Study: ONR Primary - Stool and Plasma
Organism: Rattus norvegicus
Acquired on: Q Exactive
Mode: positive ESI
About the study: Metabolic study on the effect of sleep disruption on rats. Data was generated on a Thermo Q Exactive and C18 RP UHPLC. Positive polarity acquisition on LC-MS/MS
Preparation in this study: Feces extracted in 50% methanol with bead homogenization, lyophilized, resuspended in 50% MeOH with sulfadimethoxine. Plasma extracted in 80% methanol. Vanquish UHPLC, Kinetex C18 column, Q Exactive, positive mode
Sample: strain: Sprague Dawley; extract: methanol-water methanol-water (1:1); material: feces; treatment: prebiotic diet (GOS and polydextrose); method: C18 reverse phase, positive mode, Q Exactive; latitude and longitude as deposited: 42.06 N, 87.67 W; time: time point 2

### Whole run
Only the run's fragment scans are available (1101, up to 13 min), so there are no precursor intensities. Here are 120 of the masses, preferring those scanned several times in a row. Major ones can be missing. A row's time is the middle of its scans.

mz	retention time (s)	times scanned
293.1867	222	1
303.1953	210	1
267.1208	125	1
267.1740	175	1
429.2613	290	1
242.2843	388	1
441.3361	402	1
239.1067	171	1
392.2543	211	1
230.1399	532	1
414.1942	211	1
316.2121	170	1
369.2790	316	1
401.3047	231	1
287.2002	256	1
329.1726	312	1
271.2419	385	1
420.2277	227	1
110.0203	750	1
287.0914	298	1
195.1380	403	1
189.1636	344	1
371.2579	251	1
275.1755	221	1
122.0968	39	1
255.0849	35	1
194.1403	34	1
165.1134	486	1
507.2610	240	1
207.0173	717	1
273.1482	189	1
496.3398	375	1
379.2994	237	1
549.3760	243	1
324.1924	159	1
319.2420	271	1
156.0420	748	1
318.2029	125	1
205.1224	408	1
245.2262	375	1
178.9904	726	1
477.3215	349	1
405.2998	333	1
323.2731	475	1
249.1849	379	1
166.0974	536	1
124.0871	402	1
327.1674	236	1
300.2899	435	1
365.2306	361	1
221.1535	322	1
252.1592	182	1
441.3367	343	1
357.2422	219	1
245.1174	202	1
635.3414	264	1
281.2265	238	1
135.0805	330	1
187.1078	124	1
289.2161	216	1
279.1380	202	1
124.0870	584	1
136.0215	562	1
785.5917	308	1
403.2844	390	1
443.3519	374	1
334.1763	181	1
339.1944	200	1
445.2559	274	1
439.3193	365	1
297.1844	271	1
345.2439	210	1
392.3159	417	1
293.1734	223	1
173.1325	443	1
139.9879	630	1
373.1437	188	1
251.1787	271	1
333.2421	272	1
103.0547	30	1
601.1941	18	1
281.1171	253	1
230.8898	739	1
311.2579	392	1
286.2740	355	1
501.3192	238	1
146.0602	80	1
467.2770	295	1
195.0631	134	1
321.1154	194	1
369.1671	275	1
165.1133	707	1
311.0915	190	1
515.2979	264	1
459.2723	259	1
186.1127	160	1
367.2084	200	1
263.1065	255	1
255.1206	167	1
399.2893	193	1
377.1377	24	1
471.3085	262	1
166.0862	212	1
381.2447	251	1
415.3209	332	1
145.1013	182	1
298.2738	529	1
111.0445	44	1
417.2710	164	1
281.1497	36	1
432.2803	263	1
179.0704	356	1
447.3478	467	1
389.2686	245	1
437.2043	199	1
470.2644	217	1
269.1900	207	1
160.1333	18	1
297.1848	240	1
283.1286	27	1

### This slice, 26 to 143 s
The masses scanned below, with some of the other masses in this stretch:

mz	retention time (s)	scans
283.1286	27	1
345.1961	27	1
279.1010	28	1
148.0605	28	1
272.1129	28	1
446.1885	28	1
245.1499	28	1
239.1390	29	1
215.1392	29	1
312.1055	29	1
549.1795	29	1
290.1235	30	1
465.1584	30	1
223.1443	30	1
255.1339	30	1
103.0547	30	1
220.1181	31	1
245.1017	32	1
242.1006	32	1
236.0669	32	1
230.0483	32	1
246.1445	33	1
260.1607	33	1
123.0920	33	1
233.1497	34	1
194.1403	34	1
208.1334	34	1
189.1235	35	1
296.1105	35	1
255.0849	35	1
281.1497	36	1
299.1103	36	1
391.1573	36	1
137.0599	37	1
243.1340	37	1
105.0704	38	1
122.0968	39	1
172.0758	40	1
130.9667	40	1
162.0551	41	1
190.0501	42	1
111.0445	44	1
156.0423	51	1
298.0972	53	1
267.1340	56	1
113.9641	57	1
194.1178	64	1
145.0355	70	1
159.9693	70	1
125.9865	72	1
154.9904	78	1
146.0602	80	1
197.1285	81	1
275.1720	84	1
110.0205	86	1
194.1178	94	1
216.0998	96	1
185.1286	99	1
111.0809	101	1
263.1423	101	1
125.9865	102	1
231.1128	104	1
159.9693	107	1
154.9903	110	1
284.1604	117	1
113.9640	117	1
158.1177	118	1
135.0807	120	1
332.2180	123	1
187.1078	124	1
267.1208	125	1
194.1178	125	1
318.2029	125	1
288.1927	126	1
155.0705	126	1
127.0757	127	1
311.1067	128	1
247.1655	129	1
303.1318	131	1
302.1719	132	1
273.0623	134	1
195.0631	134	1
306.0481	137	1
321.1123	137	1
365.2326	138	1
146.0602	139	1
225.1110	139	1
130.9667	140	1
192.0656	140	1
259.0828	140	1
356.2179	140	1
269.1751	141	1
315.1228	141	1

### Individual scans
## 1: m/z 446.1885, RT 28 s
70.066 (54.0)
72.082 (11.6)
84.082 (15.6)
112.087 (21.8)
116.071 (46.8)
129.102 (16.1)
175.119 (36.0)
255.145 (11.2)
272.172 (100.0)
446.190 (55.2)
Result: Ion C17H28N5O9+, likely [M+H]+ of C17H27N5O9; structure open. Confidence 0.93. Likely class: Carboxylic acids and derivatives.
Peaks:
- 70.066 C4H8N+
- 72.082 C4H10N+
- 84.082 C5H10N+
- 112.087 C5H10N3+
- 116.071 C5H10NO2+
- 129.102 C6H13N2O+
- 175.119 C6H15N4O2+
- 272.172 C11H22N5O3+
- 446.190 C17H28N5O9+ (precursor)

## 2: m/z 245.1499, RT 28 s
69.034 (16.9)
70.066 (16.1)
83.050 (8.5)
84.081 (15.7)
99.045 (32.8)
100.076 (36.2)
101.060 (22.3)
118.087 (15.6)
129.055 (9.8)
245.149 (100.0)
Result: Ion C11H21N2O4+, likely [M+H]+ of C11H20N2O4; structure open. Confidence 0.70.
Peaks:
- 69.034 C4H5O+
- 70.066 C4H8N+
- 83.050 C5H7O+
- 84.081 C5H10N+
- 99.045 C5H7O2+
- 100.076 C5H10NO+
- 101.060 C5H9O2+
- 118.087 C5H12NO2+
- 129.055 C6H9O3+
- 245.149 C11H21N2O4+ (precursor)

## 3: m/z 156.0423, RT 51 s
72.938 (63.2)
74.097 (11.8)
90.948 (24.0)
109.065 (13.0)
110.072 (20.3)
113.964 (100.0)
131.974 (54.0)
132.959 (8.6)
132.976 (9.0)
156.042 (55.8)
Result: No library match. No confident formula.

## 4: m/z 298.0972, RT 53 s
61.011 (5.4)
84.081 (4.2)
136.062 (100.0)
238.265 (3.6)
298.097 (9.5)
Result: Tentatively 5'-methylthioadenosine, CSCC1OC(n2cnc3c(N)ncnc32)C(O)C1O or a related isomer (C11H15N5O3S, [M+H]+). Confidence 0.52.
Ranked candidates for C11H15N5O3S [M+H]+:
- 5'-methylthioadenosine, CSCC1OC(n2cnc3c(N)ncnc32)C(O)C1O 27%
- not listed 73%
Peaks:
- 61.011 C2H5S+
- 84.081 C5H10N+
- 136.062 C5H6N5+
- 298.097 C11H16N5O3S+ (precursor)

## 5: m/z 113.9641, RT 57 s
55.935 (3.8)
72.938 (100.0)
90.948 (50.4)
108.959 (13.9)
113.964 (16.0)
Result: Likely iron adduct ion: FeC2H4NO+. Confidence 0.97.

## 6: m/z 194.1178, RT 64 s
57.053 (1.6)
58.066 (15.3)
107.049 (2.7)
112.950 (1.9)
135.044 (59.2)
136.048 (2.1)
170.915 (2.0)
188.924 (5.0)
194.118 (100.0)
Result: [M]+ of C11H16NO2; best candidate, uncertain: (4-carboxyphenyl)methyl-trimethylazanium, C[N+](C)(C)Cc1ccc(C(=O)O)cc1. Confidence 0.57.
Ranked candidates for C11H16NO2 [M]+:
- (4-carboxyphenyl)methyl-trimethylazanium, C[N+](C)(C)Cc1ccc(C(=O)O)cc1 57%
- (3-carboxyphenyl)methyl-trimethylazanium, C[N+](C)(C)Cc1cccc(C(=O)O)c1 6%
- not listed 37%
Peaks:
- 58.066 C3H8N+
- 107.049 C7H7O+ (loss of C4H9NO)
- 135.044 C8H7O2+ (loss of C3H9N)
- 194.118 C11H16NO2+ (precursor)

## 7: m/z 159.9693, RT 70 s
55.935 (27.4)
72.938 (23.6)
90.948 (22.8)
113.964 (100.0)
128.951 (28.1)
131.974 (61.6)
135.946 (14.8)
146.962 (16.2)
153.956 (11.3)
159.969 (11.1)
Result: Likely inorganic or metal-containing ion. Confidence 0.80.

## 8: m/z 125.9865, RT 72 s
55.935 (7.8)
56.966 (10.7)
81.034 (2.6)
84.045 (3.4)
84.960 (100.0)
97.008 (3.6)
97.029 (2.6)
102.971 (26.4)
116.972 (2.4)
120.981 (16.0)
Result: Likely calcium adduct ion: CaC3H4NO2+. Confidence 0.65.

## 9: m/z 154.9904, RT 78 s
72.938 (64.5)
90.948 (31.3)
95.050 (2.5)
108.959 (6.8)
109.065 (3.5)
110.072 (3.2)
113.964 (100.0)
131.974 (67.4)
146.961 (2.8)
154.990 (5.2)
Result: Likely inorganic or metal-containing ion. Confidence 0.80.

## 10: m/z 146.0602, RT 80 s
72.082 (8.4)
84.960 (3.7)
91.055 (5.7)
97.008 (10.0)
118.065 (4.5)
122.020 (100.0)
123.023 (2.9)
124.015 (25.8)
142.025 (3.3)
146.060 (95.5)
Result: Composition C9H8NO+; not identified further. Much of the strong signal is not assigned to this ion.

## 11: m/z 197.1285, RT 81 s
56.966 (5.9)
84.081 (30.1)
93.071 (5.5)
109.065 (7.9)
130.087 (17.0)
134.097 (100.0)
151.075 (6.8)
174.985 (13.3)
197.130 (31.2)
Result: [M+H]+ of C10H16N2O2; best candidate, uncertain: alpha-Amino-1H-pyrrole-1-hexanoic acid, NC(CCCCn1cccc1)C(=O)O. Confidence 0.60.
Ranked candidates for C10H16N2O2 [M+H]+:
- alpha-Amino-1H-pyrrole-1-hexanoic acid, NC(CCCCn1cccc1)C(=O)O 60%
- Amyclenomycin, NC1C=CC(CCC(N)C(=O)O)C=C1 6%
- not listed 34%
Peaks:
- 84.081 C5H10N+
- 93.071 C7H9+
- 109.065 C7H9O+ (loss of C3H8N2O)
- 130.087 C6H12NO2+ (loss of C4H5N)
- 134.097 C9H12N+ (loss of CH5NO2)
- 151.075 C9H11O2+ (loss of CH6N2)
- 197.130 C10H17N2O2+ (precursor)

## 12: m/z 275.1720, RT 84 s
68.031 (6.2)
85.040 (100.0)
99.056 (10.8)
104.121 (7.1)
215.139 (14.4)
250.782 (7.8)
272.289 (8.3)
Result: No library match. No confident formula. Small ions: 99.056 C4H7N2O+, 85.040 C3H5N2O+.

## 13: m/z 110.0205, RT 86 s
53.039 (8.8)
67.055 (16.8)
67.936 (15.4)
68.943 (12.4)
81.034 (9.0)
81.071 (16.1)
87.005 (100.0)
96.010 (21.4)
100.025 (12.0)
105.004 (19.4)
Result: Likely inorganic or metal-containing ion. A better scan would help confirm this. Confidence 0.90.

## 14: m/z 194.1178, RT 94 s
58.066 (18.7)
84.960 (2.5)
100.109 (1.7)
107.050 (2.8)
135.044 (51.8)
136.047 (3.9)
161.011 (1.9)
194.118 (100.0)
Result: [M]+ of C11H16NO2; best candidate, uncertain: (4-carboxyphenyl)methyl-trimethylazanium, C[N+](C)(C)Cc1ccc(C(=O)O)cc1. Confidence 0.57.
Ranked candidates for C11H16NO2 [M]+:
- (4-carboxyphenyl)methyl-trimethylazanium, C[N+](C)(C)Cc1ccc(C(=O)O)cc1 57%
- (3-carboxyphenyl)methyl-trimethylazanium, C[N+](C)(C)Cc1cccc(C(=O)O)c1 6%
- not listed 37%
Peaks:
- 58.066 C3H8N+
- 107.050 C7H7O+ (loss of C4H9NO)
- 135.044 C8H7O2+ (loss of C3H9N)
- 194.118 C11H16NO2+ (precursor)

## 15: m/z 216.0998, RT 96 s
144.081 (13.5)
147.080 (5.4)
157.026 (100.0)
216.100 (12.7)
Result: Ion C11H15NNaO2+, likely [M+Na]+ of C11H15NO2; structure open. Confidence 0.72.
Peaks:
- 144.081 C10H10N+
- 147.080 C10H11O+ (loss of CH4NNaO)
- 157.026 C8H6NaO2+ (loss of C3H9N)
- 216.100 C11H15NNaO2+ (precursor)

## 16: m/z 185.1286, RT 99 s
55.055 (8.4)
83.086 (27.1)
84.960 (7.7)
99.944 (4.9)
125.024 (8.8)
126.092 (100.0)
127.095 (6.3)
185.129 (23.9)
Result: Ion C9H17N2O2+, likely [M+H]+ of C9H16N2O2; structure open. Confidence 0.76.
Peaks:
- 55.055 C4H7+
- 83.086 C6H11+
- 126.092 C7H12NO+ (loss of C2H5NO)
- 185.129 C9H17N2O2+ (precursor)

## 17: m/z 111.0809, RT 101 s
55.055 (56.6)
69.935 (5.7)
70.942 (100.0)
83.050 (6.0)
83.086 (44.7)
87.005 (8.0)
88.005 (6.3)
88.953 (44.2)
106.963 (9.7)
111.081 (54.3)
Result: Composition C7H11O+; not identified further.

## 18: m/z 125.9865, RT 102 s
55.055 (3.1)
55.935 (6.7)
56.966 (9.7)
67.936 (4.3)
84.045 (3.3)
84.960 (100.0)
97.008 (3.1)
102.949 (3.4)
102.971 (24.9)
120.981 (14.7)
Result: Likely calcium adduct ion: CaC3H4NO2+. Confidence 0.65.

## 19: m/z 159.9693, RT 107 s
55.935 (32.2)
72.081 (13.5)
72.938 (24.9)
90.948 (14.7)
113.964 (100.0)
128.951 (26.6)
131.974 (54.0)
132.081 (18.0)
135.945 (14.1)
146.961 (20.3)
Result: Likely inorganic or metal-containing ion. Confidence 0.80.

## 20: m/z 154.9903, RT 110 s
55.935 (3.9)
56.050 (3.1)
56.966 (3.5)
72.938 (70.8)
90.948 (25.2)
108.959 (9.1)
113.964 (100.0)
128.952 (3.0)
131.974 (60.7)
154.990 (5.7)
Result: Likely inorganic or metal-containing ion. Confidence 0.80.

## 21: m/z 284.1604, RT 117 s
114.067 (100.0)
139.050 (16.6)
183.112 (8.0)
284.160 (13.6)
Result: Ion formula probably C13H22N3O4+. Confidence 0.54.
Peaks:
- 114.067 C4H8N3O+
- 139.050 C6H7N2O2+
- 284.160 C13H22N3O4+ (precursor)

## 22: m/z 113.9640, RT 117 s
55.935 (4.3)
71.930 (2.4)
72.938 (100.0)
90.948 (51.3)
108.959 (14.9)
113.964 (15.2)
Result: Likely iron adduct ion: FeC2H4NO+. Confidence 0.97.

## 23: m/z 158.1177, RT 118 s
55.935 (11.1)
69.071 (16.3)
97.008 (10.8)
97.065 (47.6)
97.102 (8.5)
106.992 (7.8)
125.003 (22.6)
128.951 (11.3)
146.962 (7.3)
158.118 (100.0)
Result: Ion C8H16NO2+, likely [M+H]+ of C8H15NO2; structure open. Confidence 0.81.
Peaks:
- 69.071 C5H9+ (loss of C3H7NO2)
- 97.065 C6H9O+ (loss of C2H7NO)
- 97.102 C7H13+ (loss of CH3NO2)
- 158.118 C8H16NO2+ (precursor)

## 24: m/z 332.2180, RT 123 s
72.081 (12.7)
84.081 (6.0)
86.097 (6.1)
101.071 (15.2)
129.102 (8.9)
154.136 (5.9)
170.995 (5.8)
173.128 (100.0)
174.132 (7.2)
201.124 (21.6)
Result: Ion C15H30N3O5+, likely [M+H]+ of C15H29N3O5; structure open. Confidence 0.96.
Ranked candidates for C15H29N3O5 [M+H]+:
- Thr-Val-Leu, CC(C)CC(NC(=O)C(NC(=O)C(N)C(C)O)C(C)C)C(=O)O 21%
- Thr-Val-Ile, CCC(C)C(NC(=O)C(NC(=O)C(N)C(C)O)C(C)C)C(=O)O 9%
- not listed 70%
Peaks:
- 72.081 C4H10N+
- 84.081 C5H10N+
- 86.097 C5H12N+
- 101.071 C4H9N2O+
- 129.102 C6H13N2O+
- 173.128 C8H17N2O2+
- 201.124 C9H17N2O3+

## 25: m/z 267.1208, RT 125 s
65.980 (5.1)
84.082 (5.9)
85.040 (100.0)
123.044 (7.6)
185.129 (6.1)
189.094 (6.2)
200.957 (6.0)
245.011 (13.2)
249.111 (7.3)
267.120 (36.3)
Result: Ion formula probably C12H20NaO5+. This ion alone may not settle the call. Much of the strong signal is not assigned to this ion.

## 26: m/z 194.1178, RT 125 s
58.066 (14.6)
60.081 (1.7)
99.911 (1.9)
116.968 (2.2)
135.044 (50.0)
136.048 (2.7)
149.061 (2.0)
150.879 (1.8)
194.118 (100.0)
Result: Ion formula probably C11H16NO2+. Confidence 0.66.
Ranked candidates for C11H16NO2 [M]+:
- (3-carboxyphenyl)methyl-trimethylazanium, C[N+](C)(C)Cc1cccc(C(=O)O)c1 47%
- (4-carboxyphenyl)methyl-trimethylazanium, C[N+](C)(C)Cc1ccc(C(=O)O)cc1 5%
- not listed 48%
Peaks:
- 58.066 C3H8N+
- 135.044 C8H7O2+ (loss of C3H9N)
- 194.118 C11H16NO2+ (precursor)

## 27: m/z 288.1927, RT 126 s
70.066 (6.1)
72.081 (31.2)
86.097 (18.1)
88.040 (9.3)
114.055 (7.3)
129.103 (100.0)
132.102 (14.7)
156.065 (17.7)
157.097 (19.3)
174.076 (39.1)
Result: Ion formula probably C13H26N3O4+. This ion alone may not settle the call. Confidence 0.73.
Peaks:
- 70.066 C4H8N+
- 72.081 C4H10N+
- 86.097 C5H12N+
- 88.040 C3H6NO2+
- 114.055 C5H8NO2+
- 129.103 C6H13N2O+
- 132.102 C6H14NO2+
- 156.065 C7H10NO3+
- 157.097 C7H13N2O2+
- 174.076 C7H12NO4+

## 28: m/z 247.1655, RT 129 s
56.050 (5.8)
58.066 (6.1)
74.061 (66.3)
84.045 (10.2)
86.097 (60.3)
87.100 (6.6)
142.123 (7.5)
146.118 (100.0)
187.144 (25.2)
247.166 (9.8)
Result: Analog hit: Thr-Ile | CCC(C)C(NC(=O)C(N)C(C)O)C(=O)O | [M+H]+ | delta +14.0157 | +CH2. Ion C11H23N2O4+, neutral C11H22N2O4. Most simply one more CH2 (methylated form or homolog), position undetermined. The scaffold is a hypothesis.
Peaks:
- 56.050 C3H6N+
- 58.066 C3H8N+
- 74.061 C3H8NO+
- 84.045 C4H6NO+
- 86.097 C5H12N+
- 142.123 C8H16NO+
- 146.118 C7H16NO2+
- 187.144 C9H19N2O2+ (loss of C2H4O2)
- 247.166 C11H23N2O4+ (precursor)

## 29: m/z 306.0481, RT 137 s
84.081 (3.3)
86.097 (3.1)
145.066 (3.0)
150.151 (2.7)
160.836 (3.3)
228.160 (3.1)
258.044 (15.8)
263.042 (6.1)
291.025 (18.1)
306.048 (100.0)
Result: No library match. Candidate ion formulas, none certain: C13H18Cl2NOS+ 0.16. Precursor loses HNCO to 263.042, CH4S to 258.044. Small ions: 86.097 C5H12N+, 84.081 C5H10N+. Often a marker: 86.097 (leucine or isoleucine immonium), 84.081 (lysine or pipecolate immonium); isomers are possible.

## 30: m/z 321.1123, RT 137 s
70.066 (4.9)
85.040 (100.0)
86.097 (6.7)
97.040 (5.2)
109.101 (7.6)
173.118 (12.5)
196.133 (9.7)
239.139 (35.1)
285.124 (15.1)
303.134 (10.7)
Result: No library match. No confident formula. Small ions: 173.118 C9H17O3+, 109.101 C8H13+, 97.040 C4H5N2O+, 86.097 C5H12N+, 85.040 C3H5N2O+.

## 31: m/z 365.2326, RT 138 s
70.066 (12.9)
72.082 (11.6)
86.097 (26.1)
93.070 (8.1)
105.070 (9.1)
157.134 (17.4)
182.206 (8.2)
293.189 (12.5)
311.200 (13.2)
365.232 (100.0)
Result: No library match. No confident formula. Precursor loses 3 H2O to 311.200. Small ions: 157.134 C8H17N2O+, 105.070 C8H9+, 93.070 C7H9+, 86.097 C5H12N+, 72.082 C4H10N+, 70.066 C4H8N+. Often a marker: 86.097 (leucine or isoleucine immonium), 70.066 (proline immonium); isomers are possible.

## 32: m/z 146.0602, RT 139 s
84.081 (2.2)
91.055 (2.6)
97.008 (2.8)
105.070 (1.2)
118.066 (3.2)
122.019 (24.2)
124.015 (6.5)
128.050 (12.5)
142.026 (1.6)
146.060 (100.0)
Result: Composition C9H8NO+; not identified further.

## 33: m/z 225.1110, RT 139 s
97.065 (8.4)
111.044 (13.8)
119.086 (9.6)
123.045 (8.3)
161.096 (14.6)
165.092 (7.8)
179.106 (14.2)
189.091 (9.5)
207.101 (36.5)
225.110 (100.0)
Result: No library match. No confident formula. Precursor loses H2O to 207.101, 2 H2O to 189.091, CH2O2 to 179.106, CH2O2 + H2O to 161.096. Small ions: 123.045 C7H7O2+, 119.086 C9H11+, 111.044 C6H7O2+, 97.065 C6H9O+.

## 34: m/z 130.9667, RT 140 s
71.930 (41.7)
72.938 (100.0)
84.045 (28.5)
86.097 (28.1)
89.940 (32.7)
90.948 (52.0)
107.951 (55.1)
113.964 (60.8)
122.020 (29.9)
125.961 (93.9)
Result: Likely iron adduct ion: FeC2H5NO2+. Confidence 0.97.

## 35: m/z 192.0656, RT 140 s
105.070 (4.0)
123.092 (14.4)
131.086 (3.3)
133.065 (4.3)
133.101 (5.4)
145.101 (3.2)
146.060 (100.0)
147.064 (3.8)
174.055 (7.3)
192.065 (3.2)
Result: Ion C10H10NO3+, likely [M+H]+ of C10H9NO3; structure open. A better scan would help confirm this. Confidence 0.86.
Peaks:
- 105.070 C8H9+ (loss of C2HNO3)
- 133.065 C9H9O+ (loss of CHNO2)
- 146.060 C9H8NO+ (loss of CH2O2)
- 174.055 C10H8NO2+ (loss of H2O)
- 192.065 C10H10NO3+ (precursor)

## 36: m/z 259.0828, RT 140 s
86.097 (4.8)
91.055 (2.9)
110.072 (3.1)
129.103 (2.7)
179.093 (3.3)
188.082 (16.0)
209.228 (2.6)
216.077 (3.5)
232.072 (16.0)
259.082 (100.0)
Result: Ion C12H11N4O3+, likely [M+H]+ of C12H10N4O3; structure open. Confidence 0.91. Likely class: Pteridines and derivatives. A better scan would help confirm this.
Ranked candidates for C12H10N4O3 [M+H]+:
- 8-methoxy-7-methyl-1H-benzo[g]pteridine-2,4-dione, COc1cc2nc3[nH]c(=O)[nH]c(=O)c3nc2cc1C 9%
- 11-hydroxylumichrome, Cc1cc2nc3[nH]c(=O)[nH]c(=O)c3nc2cc1CO 6%
- not listed 85%
Peaks:
- 91.055 C7H7+
- 188.082 C10H10N3O+ (loss of C2HNO2)
- 216.077 C11H10N3O2+ (loss of HNCO)
- 232.072 C11H10N3O3+ (loss of HCN)
- 259.082 C12H11N4O3+ (precursor)

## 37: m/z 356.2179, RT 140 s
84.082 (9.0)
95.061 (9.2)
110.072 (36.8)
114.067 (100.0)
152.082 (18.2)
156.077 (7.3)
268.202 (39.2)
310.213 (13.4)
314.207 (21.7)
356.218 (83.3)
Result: [M+H]+ of C17H29N3O5, probably N(alpha)-acetyl-N(tele)-(1,4-dihydroxynonan-3-yl)-histidine, CCCCCC(O)C(CCO)n1cnc(CC(NC(C)=O)C(=O)O)c1. Confidence 0.75. Likely class: Carboxylic acids and derivatives.
Ranked candidates for C17H29N3O5 [M+H]+:
- N(alpha)-acetyl-N(tele)-(1,4-dihydroxynonan-3-yl)-histidine, CCCCCC(O)C(CCO)n1cnc(CC(NC(C)=O)C(=O)O)c1 75%
- not listed 25%
Peaks:
- 84.082 C5H10N+
- 95.061 C5H7N2+
- 110.072 C5H8N3+ histidine immonium
- 114.067 C4H8N3O+
- 152.082 C7H10N3O+
- 156.077 C6H10N3O2+
- 268.202 C14H26N3O2+ (loss of C3H4O3)
- 310.213 C16H28N3O3+ (loss of CH2O2)
- 314.207 C15H28N3O4+ (loss of C2H2O)
- 356.218 C17H30N3O5+ (precursor)

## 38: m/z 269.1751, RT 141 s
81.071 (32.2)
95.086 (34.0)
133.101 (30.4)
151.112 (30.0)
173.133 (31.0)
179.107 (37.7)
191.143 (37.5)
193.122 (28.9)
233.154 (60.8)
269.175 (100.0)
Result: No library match. No confident formula. Precursor loses 2 H2O to 233.154. Small ions: 151.112 C10H15O+, 133.101 C10H13+, 95.086 C7H11+.

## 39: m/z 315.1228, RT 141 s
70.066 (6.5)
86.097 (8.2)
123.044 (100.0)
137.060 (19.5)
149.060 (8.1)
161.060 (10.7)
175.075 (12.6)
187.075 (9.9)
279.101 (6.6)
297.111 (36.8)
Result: Ion C18H19O5+, likely [M+H]+ of C18H18O5; structure open. Confidence 0.75.
Peaks:
- 123.044 C7H7O2+
- 137.060 C8H9O2+
- 149.060 C9H9O2+
- 161.060 C10H9O2+
- 175.075 C11H11O2+
- 187.075 C12H11O2+
- 279.101 C18H15O3+ (loss of 2 H2O)

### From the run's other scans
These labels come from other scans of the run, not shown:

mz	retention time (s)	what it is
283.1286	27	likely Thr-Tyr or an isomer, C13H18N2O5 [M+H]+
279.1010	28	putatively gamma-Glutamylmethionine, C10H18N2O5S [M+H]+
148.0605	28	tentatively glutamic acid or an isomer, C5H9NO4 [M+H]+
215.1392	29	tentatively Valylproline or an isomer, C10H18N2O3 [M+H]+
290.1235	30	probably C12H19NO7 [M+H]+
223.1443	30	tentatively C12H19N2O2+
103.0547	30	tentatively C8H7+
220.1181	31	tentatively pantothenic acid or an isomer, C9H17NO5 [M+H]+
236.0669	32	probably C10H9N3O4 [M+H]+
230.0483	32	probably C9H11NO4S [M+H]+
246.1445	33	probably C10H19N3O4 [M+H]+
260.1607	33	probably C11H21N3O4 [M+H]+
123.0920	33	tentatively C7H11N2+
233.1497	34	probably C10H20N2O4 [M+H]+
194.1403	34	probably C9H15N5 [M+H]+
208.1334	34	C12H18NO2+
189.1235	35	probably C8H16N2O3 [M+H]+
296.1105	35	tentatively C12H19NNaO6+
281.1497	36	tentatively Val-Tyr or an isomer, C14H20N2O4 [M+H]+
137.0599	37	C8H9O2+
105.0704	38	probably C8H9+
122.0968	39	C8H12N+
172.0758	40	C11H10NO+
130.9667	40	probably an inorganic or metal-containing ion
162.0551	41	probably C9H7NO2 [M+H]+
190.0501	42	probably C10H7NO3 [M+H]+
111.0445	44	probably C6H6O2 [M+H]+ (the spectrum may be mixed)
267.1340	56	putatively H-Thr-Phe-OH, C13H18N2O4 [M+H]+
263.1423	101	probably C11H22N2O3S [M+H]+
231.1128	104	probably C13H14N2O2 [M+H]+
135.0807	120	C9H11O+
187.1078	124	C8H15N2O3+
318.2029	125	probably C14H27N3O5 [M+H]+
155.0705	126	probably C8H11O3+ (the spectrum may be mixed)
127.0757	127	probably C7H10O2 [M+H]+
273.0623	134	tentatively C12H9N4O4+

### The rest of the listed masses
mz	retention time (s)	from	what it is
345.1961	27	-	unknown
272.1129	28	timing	probably [M+H-H2O]+ of the molecule that gives 290.1235 (C12H19NO7)
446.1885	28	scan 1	probably C17H27N5O9 [M+H]+
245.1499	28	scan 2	probably C11H20N2O4 [M+H]+
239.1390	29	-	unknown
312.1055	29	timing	probably [M+Na]+ of the molecule that gives 290.1235 (C12H19NO7)
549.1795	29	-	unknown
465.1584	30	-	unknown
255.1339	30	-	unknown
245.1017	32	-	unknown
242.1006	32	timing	probably [M+Na]+ of the molecule that gives 220.1181 (tentatively pantothenic acid or an isomer)
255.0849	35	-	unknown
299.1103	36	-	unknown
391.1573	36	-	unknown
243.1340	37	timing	probably [M+H-NH3]+ of the molecule that gives 260.1607 (C11H21N3O4)
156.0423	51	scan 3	unknown
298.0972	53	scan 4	tentatively 5'-methylthioadenosine or an isomer, C11H15N5O3S [M+H]+
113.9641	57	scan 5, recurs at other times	probably an iron adduct ion (perhaps background, or a peak's tail)
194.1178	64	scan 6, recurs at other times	tentatively (4-carboxyphenyl)methyl-trimethylazanium, C11H16NO2 [M]+, usually a lab contaminant (perhaps background, or a peak's tail)
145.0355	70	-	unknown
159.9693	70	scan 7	probably an inorganic or metal-containing ion
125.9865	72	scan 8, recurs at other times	probably a calcium adduct ion (perhaps background, or a peak's tail)
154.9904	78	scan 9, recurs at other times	probably an inorganic or metal-containing ion (perhaps background, or a peak's tail)
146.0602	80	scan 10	probably C9H8NO+ (the spectrum may be mixed)
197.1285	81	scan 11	tentatively alpha-Amino-1H-pyrrole-1-hexanoic acid, C10H16N2O2 [M+H]+
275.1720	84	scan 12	unknown
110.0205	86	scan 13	probably an inorganic or metal-containing ion
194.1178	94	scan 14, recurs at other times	tentatively (4-carboxyphenyl)methyl-trimethylazanium, C11H16NO2 [M]+, usually a lab contaminant (perhaps background, or a peak's tail)
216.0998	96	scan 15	probably C11H15NO2 [M+Na]+
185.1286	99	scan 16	probably C9H16N2O2 [M+H]+
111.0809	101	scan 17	probably C7H11O+
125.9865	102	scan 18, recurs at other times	probably a calcium adduct ion (perhaps background, or a peak's tail)
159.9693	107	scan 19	probably an inorganic or metal-containing ion
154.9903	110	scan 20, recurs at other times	probably an inorganic or metal-containing ion (perhaps background, or a peak's tail)
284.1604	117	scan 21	tentatively C13H22N3O4+
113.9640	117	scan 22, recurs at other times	probably an iron adduct ion (perhaps background, or a peak's tail)
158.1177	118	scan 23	probably C8H15NO2 [M+H]+
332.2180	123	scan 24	probably C15H29N3O5 [M+H]+
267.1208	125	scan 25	tentatively C12H20NaO5+ (the spectrum may be mixed)
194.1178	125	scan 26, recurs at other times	tentatively C11H16NO2+ (perhaps background, or a peak's tail)
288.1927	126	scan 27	tentatively C13H26N3O4+
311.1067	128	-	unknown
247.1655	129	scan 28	probably C11H22N2O4 [M+H]+
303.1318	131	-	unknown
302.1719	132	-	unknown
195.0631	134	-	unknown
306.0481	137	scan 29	unknown
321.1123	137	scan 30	unknown
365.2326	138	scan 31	unknown
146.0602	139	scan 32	probably C9H8NO+
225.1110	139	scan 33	unknown
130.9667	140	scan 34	probably an iron adduct ion
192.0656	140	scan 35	probably C10H9NO3 [M+H]+
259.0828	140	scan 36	probably C12H10N4O3 [M+H]+
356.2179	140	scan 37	likely N(alpha)-acetyl-N(tele)-(1,4-dihydroxynonan-3-yl)-histidine, C17H29N3O5 [M+H]+
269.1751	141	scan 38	unknown
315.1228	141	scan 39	probably C18H18O5 [M+H]+

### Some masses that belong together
- At 30 s, 3 masses probably come from one molecule, C12H19NO7: 290.1235 [M+H]+, 312.1055 [M+Na]+ and 272.1129 [M+H-H2O]+.
- At 31 s, 2 masses probably come from one molecule, tentatively pantothenic acid or an isomer (C9H17NO5): 220.1181 [M+H]+ and 242.1006 [M+Na]+.
- At 33 s, 2 masses probably come from one molecule, C11H21N3O4: 260.1607 [M+H]+ and 243.1340 [M+H-NH3]+.